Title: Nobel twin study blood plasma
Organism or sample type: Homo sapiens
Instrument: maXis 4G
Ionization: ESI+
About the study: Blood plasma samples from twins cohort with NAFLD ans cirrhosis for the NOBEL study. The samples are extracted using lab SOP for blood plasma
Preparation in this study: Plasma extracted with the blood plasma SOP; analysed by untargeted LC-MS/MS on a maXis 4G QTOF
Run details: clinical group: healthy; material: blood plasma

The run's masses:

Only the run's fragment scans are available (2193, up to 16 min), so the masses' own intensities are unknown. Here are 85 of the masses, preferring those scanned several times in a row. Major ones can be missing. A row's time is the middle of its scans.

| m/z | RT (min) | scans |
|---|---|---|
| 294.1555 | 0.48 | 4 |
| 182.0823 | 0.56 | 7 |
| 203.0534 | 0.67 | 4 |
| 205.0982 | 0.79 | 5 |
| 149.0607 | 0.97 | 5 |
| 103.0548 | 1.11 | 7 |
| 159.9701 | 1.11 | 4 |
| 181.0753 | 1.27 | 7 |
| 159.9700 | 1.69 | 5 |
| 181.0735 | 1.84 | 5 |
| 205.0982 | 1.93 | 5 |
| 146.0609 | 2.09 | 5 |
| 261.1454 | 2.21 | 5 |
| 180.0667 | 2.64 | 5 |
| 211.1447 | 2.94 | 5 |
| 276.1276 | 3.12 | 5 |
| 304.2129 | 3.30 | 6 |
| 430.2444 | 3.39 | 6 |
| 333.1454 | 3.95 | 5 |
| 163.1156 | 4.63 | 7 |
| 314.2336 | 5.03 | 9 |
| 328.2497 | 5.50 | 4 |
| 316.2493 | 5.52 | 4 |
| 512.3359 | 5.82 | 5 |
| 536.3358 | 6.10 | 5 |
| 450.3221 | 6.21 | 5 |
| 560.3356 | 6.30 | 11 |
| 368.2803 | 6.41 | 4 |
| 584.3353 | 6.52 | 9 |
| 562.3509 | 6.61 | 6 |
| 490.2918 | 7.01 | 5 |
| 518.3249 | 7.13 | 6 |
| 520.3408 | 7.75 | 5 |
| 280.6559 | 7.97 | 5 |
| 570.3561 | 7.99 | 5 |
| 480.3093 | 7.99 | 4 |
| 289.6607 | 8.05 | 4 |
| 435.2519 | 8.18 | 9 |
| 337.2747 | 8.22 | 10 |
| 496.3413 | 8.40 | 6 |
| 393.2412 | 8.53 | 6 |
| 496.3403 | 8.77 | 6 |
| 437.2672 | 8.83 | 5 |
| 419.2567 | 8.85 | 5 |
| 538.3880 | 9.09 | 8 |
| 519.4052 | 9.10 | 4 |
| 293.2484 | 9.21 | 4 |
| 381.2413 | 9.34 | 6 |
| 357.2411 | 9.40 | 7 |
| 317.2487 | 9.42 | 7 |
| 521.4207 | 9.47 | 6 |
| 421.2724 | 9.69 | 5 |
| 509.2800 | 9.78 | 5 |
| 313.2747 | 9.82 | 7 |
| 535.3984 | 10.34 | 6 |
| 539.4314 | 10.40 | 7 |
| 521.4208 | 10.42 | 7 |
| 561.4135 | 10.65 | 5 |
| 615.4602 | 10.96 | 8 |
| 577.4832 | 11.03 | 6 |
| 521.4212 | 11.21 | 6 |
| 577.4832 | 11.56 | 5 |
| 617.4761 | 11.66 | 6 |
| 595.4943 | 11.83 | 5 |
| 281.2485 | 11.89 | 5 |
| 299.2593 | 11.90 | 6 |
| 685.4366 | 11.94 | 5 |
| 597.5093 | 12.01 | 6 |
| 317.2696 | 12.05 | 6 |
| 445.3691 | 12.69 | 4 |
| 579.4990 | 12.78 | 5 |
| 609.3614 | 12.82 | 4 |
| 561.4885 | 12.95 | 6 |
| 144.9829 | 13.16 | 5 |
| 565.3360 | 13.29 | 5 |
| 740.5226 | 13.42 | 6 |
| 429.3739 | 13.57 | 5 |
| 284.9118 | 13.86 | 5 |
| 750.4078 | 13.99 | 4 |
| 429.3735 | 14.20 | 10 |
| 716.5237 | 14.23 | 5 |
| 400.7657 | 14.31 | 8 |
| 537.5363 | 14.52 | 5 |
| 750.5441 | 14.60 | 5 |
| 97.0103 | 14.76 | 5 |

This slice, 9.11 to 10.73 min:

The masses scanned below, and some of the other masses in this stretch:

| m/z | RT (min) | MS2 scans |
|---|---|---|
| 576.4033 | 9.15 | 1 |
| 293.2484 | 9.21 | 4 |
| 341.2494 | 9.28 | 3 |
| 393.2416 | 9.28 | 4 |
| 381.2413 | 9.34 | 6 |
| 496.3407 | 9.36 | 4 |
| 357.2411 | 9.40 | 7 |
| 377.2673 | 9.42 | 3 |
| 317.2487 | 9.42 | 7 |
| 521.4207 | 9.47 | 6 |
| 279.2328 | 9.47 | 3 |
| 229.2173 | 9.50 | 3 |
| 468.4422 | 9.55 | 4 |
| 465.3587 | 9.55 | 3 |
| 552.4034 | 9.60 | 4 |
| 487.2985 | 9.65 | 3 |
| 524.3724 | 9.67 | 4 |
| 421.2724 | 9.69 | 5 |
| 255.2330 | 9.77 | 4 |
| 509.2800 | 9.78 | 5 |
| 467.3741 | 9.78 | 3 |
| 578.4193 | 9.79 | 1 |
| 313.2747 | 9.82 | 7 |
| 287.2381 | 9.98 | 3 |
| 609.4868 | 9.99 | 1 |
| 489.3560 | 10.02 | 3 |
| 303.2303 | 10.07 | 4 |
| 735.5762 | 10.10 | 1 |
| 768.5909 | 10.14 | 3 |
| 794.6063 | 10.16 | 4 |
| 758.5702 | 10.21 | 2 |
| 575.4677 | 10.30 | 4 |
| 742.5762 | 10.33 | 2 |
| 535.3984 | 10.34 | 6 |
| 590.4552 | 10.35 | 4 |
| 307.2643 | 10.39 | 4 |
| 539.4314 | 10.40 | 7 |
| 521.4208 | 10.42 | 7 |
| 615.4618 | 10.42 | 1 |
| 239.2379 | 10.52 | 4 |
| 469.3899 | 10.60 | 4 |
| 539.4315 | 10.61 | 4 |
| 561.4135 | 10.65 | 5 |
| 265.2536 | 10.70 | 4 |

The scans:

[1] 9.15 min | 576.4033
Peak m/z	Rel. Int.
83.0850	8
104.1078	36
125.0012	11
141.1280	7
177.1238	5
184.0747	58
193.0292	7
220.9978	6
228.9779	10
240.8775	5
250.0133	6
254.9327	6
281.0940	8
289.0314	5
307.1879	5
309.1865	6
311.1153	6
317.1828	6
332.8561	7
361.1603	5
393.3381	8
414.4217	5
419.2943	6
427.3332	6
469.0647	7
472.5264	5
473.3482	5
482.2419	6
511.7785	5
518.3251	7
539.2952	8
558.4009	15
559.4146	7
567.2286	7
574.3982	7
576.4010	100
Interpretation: lysophosphatidylcholine; LPC 22:2; C30H58NO7P; [M+H]+. The chain is known only by its carbons and double bonds.

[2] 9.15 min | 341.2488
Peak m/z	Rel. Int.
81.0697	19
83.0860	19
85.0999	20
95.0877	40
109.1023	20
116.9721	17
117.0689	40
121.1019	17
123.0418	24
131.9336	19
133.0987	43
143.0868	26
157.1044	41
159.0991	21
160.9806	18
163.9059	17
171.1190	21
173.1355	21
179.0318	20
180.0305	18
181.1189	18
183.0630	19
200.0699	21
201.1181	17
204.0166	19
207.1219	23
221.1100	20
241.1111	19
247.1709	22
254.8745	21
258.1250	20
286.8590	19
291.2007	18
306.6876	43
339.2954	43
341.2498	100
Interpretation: Composition C23H33O2+; not identified further. This scan alone may not settle the call. Much of the strong signal is not assigned to this ion.

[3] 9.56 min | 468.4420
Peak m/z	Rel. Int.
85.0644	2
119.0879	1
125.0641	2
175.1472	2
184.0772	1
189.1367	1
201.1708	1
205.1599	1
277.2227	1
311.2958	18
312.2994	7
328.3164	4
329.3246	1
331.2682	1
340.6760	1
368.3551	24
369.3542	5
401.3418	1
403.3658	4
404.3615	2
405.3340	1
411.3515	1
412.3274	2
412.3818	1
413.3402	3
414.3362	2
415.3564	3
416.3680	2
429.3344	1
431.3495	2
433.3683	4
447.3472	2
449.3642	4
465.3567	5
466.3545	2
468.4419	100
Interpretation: Composition C29H58NO3+; not identified further.
Chance of each structure for C29H57NO3 [M+H]+: CCCCCCCCCCCCCCCCCC(=O)OCCN1C(C)(C)CC(O)CC1(C)C, p=0.10; none of these, p=0.90

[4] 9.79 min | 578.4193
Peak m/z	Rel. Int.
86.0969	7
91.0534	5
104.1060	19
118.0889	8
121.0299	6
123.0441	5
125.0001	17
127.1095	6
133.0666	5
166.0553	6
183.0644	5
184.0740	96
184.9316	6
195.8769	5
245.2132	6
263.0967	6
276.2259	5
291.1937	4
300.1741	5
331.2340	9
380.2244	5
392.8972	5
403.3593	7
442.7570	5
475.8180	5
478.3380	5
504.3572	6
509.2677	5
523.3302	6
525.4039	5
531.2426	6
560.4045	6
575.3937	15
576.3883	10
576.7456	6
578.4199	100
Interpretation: Probably LPC 22:1, C30H60NO7P, as [M+H]+.

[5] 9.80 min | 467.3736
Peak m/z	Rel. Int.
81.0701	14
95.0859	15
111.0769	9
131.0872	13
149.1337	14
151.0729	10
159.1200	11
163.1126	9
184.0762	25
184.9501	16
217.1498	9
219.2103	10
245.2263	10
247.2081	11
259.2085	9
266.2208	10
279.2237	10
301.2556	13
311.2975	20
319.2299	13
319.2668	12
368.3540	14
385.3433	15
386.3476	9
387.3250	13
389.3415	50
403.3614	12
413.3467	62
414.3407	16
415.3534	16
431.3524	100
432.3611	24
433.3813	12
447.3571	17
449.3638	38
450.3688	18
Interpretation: Composition C28H51O5+; not identified further.

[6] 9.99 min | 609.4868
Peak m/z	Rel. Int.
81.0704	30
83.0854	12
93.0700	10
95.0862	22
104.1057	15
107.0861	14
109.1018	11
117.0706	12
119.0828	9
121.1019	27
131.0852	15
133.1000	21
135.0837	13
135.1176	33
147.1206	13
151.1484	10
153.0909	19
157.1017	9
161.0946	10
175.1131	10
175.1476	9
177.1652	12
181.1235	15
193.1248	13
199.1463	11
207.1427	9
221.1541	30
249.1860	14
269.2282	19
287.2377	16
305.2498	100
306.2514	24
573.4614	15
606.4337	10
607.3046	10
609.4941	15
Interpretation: Composition C40H65O4+; not identified further.

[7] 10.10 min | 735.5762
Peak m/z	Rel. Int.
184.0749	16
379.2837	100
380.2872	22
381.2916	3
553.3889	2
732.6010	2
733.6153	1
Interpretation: Composition C42H80NaO8+; not identified further. Class: Glycerolipids.

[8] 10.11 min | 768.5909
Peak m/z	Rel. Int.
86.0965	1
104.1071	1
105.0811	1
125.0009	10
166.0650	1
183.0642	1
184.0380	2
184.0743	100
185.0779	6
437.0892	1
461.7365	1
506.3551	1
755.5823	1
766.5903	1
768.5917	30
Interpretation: Level 3: PC O-36:4 | C44H82NO7P | [M+H]+. Only the total of carbons and double bonds is known.

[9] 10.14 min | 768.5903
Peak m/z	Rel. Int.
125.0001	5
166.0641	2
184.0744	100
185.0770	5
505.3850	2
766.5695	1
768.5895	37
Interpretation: Lipid: PC O-36:4 (C44H82NO7P, [M+H]+).

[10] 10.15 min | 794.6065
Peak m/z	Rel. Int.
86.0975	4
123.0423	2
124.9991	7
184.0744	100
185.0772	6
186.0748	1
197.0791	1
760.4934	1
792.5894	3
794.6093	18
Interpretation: ether phosphatidylcholine; PC O-38:5; C46H84NO7P; [M+H]+. Only the total of carbons and double bonds is known.

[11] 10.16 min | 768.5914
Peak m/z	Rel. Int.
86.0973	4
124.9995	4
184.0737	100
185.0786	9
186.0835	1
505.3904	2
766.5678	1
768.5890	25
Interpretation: ether phosphatidylcholine; PC O-36:4; C44H82NO7P; [M+H]+. Sum composition; the individual chains are not resolved.

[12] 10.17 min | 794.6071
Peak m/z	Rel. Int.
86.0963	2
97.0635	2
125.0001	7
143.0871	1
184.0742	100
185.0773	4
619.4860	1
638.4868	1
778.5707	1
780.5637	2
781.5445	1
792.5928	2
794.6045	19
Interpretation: Lipid: PC O-38:5 (C46H84NO7P, [M+H]+). Sum composition; the individual chains are not resolved.

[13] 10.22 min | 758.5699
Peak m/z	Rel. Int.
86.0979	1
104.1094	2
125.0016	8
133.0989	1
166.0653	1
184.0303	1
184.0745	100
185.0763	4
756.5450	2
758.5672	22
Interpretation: PC 34:2, C42H80NO8P, [M+H]+; phosphatidylcholine by its class-specific fragments.

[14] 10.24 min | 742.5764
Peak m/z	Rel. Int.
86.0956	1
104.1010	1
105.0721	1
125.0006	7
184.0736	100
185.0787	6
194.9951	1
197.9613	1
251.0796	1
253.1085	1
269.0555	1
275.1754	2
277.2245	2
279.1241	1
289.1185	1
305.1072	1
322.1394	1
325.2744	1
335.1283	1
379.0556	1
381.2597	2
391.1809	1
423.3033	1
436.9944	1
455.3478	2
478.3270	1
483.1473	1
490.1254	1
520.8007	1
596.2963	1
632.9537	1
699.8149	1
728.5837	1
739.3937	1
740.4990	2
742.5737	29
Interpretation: [M+H]+ of PC O-34:3, C42H80NO7P (rule-based lipid annotation).

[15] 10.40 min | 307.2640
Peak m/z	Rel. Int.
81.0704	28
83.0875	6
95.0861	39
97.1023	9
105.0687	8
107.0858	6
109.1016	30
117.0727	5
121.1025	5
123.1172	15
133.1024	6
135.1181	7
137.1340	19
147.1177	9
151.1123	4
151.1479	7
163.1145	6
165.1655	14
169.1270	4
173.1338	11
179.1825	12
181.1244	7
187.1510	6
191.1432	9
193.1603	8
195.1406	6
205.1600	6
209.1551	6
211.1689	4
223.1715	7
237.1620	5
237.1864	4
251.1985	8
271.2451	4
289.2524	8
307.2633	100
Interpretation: Composition C20H35O2+; not identified further.

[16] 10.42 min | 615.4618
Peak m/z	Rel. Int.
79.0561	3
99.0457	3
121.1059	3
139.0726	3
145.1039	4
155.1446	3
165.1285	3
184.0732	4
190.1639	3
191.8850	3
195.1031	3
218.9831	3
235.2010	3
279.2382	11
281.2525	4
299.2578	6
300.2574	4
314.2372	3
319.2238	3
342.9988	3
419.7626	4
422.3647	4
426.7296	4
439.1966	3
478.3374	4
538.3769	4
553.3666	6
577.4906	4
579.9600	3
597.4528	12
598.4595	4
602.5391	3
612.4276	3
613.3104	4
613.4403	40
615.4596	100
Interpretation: Mass differences fit H2O to 597.4528. Tentative composition C36H64NaO6+. This scan alone may not settle the call.

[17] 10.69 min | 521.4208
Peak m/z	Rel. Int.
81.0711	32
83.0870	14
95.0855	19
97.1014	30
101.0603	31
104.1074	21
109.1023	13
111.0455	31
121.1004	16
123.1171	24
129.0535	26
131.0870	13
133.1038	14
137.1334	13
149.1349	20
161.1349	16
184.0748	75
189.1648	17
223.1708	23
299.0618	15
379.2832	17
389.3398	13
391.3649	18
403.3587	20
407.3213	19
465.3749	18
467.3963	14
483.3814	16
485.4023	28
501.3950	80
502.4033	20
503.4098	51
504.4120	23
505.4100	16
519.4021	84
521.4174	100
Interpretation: Mass differences fit 2 H2O to 485.4023. Fragments with one fitting formula: 123.1171 C9H15+, 111.0455 C6H7O2+, 101.0603 C5H9O2+, 97.1014 C7H13+, 81.0711 C6H9+. No confident formula. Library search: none.

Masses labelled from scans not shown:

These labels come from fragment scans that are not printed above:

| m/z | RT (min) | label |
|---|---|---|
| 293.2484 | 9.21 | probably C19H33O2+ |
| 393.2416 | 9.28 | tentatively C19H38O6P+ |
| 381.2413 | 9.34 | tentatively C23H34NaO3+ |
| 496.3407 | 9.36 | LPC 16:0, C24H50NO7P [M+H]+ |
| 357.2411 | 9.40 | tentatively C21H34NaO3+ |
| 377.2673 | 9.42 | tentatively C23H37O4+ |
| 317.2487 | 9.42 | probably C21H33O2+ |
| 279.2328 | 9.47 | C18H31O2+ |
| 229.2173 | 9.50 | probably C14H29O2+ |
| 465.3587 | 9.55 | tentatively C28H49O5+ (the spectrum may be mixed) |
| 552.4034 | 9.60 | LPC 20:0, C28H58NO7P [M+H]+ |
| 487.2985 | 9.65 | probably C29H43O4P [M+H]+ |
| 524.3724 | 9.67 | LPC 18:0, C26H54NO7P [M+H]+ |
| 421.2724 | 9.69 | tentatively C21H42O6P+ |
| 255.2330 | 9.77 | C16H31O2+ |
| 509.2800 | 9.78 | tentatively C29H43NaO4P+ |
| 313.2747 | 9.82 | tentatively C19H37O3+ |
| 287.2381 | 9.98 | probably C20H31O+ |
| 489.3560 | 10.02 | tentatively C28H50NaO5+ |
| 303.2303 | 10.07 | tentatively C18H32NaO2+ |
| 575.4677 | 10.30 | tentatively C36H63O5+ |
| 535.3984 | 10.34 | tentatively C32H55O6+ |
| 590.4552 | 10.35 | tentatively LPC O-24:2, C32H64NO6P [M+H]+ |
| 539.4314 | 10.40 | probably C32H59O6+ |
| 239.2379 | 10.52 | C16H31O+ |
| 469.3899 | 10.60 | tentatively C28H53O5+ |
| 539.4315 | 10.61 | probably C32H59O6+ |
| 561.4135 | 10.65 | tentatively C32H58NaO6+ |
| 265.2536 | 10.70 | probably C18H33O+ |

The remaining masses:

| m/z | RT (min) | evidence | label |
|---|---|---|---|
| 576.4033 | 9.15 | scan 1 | LPC 22:2, C30H58NO7P [M+H]+ |
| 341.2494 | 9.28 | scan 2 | probably C23H33O2+ (the spectrum may be mixed) |
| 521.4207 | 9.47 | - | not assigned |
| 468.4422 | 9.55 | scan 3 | C29H58NO3+ |
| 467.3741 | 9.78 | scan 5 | C28H51O5+ |
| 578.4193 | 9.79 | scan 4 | likely LPC 22:1, C30H60NO7P [M+H]+ |
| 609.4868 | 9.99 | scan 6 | C40H65O4+ |
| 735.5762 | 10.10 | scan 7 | C42H80NaO8+ |
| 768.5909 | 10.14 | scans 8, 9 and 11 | PC O-36:4, C44H82NO7P [M+H]+ |
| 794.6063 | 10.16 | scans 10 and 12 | PC O-38:5, C46H84NO7P [M+H]+ |
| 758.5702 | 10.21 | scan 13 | PC 34:2, C42H80NO8P [M+H]+ |
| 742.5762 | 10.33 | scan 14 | PC O-34:3, C42H80NO7P [M+H]+ |
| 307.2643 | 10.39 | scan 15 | C20H35O2+ |
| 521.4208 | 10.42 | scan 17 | not assigned |
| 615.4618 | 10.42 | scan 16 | tentatively C36H64NaO6+ |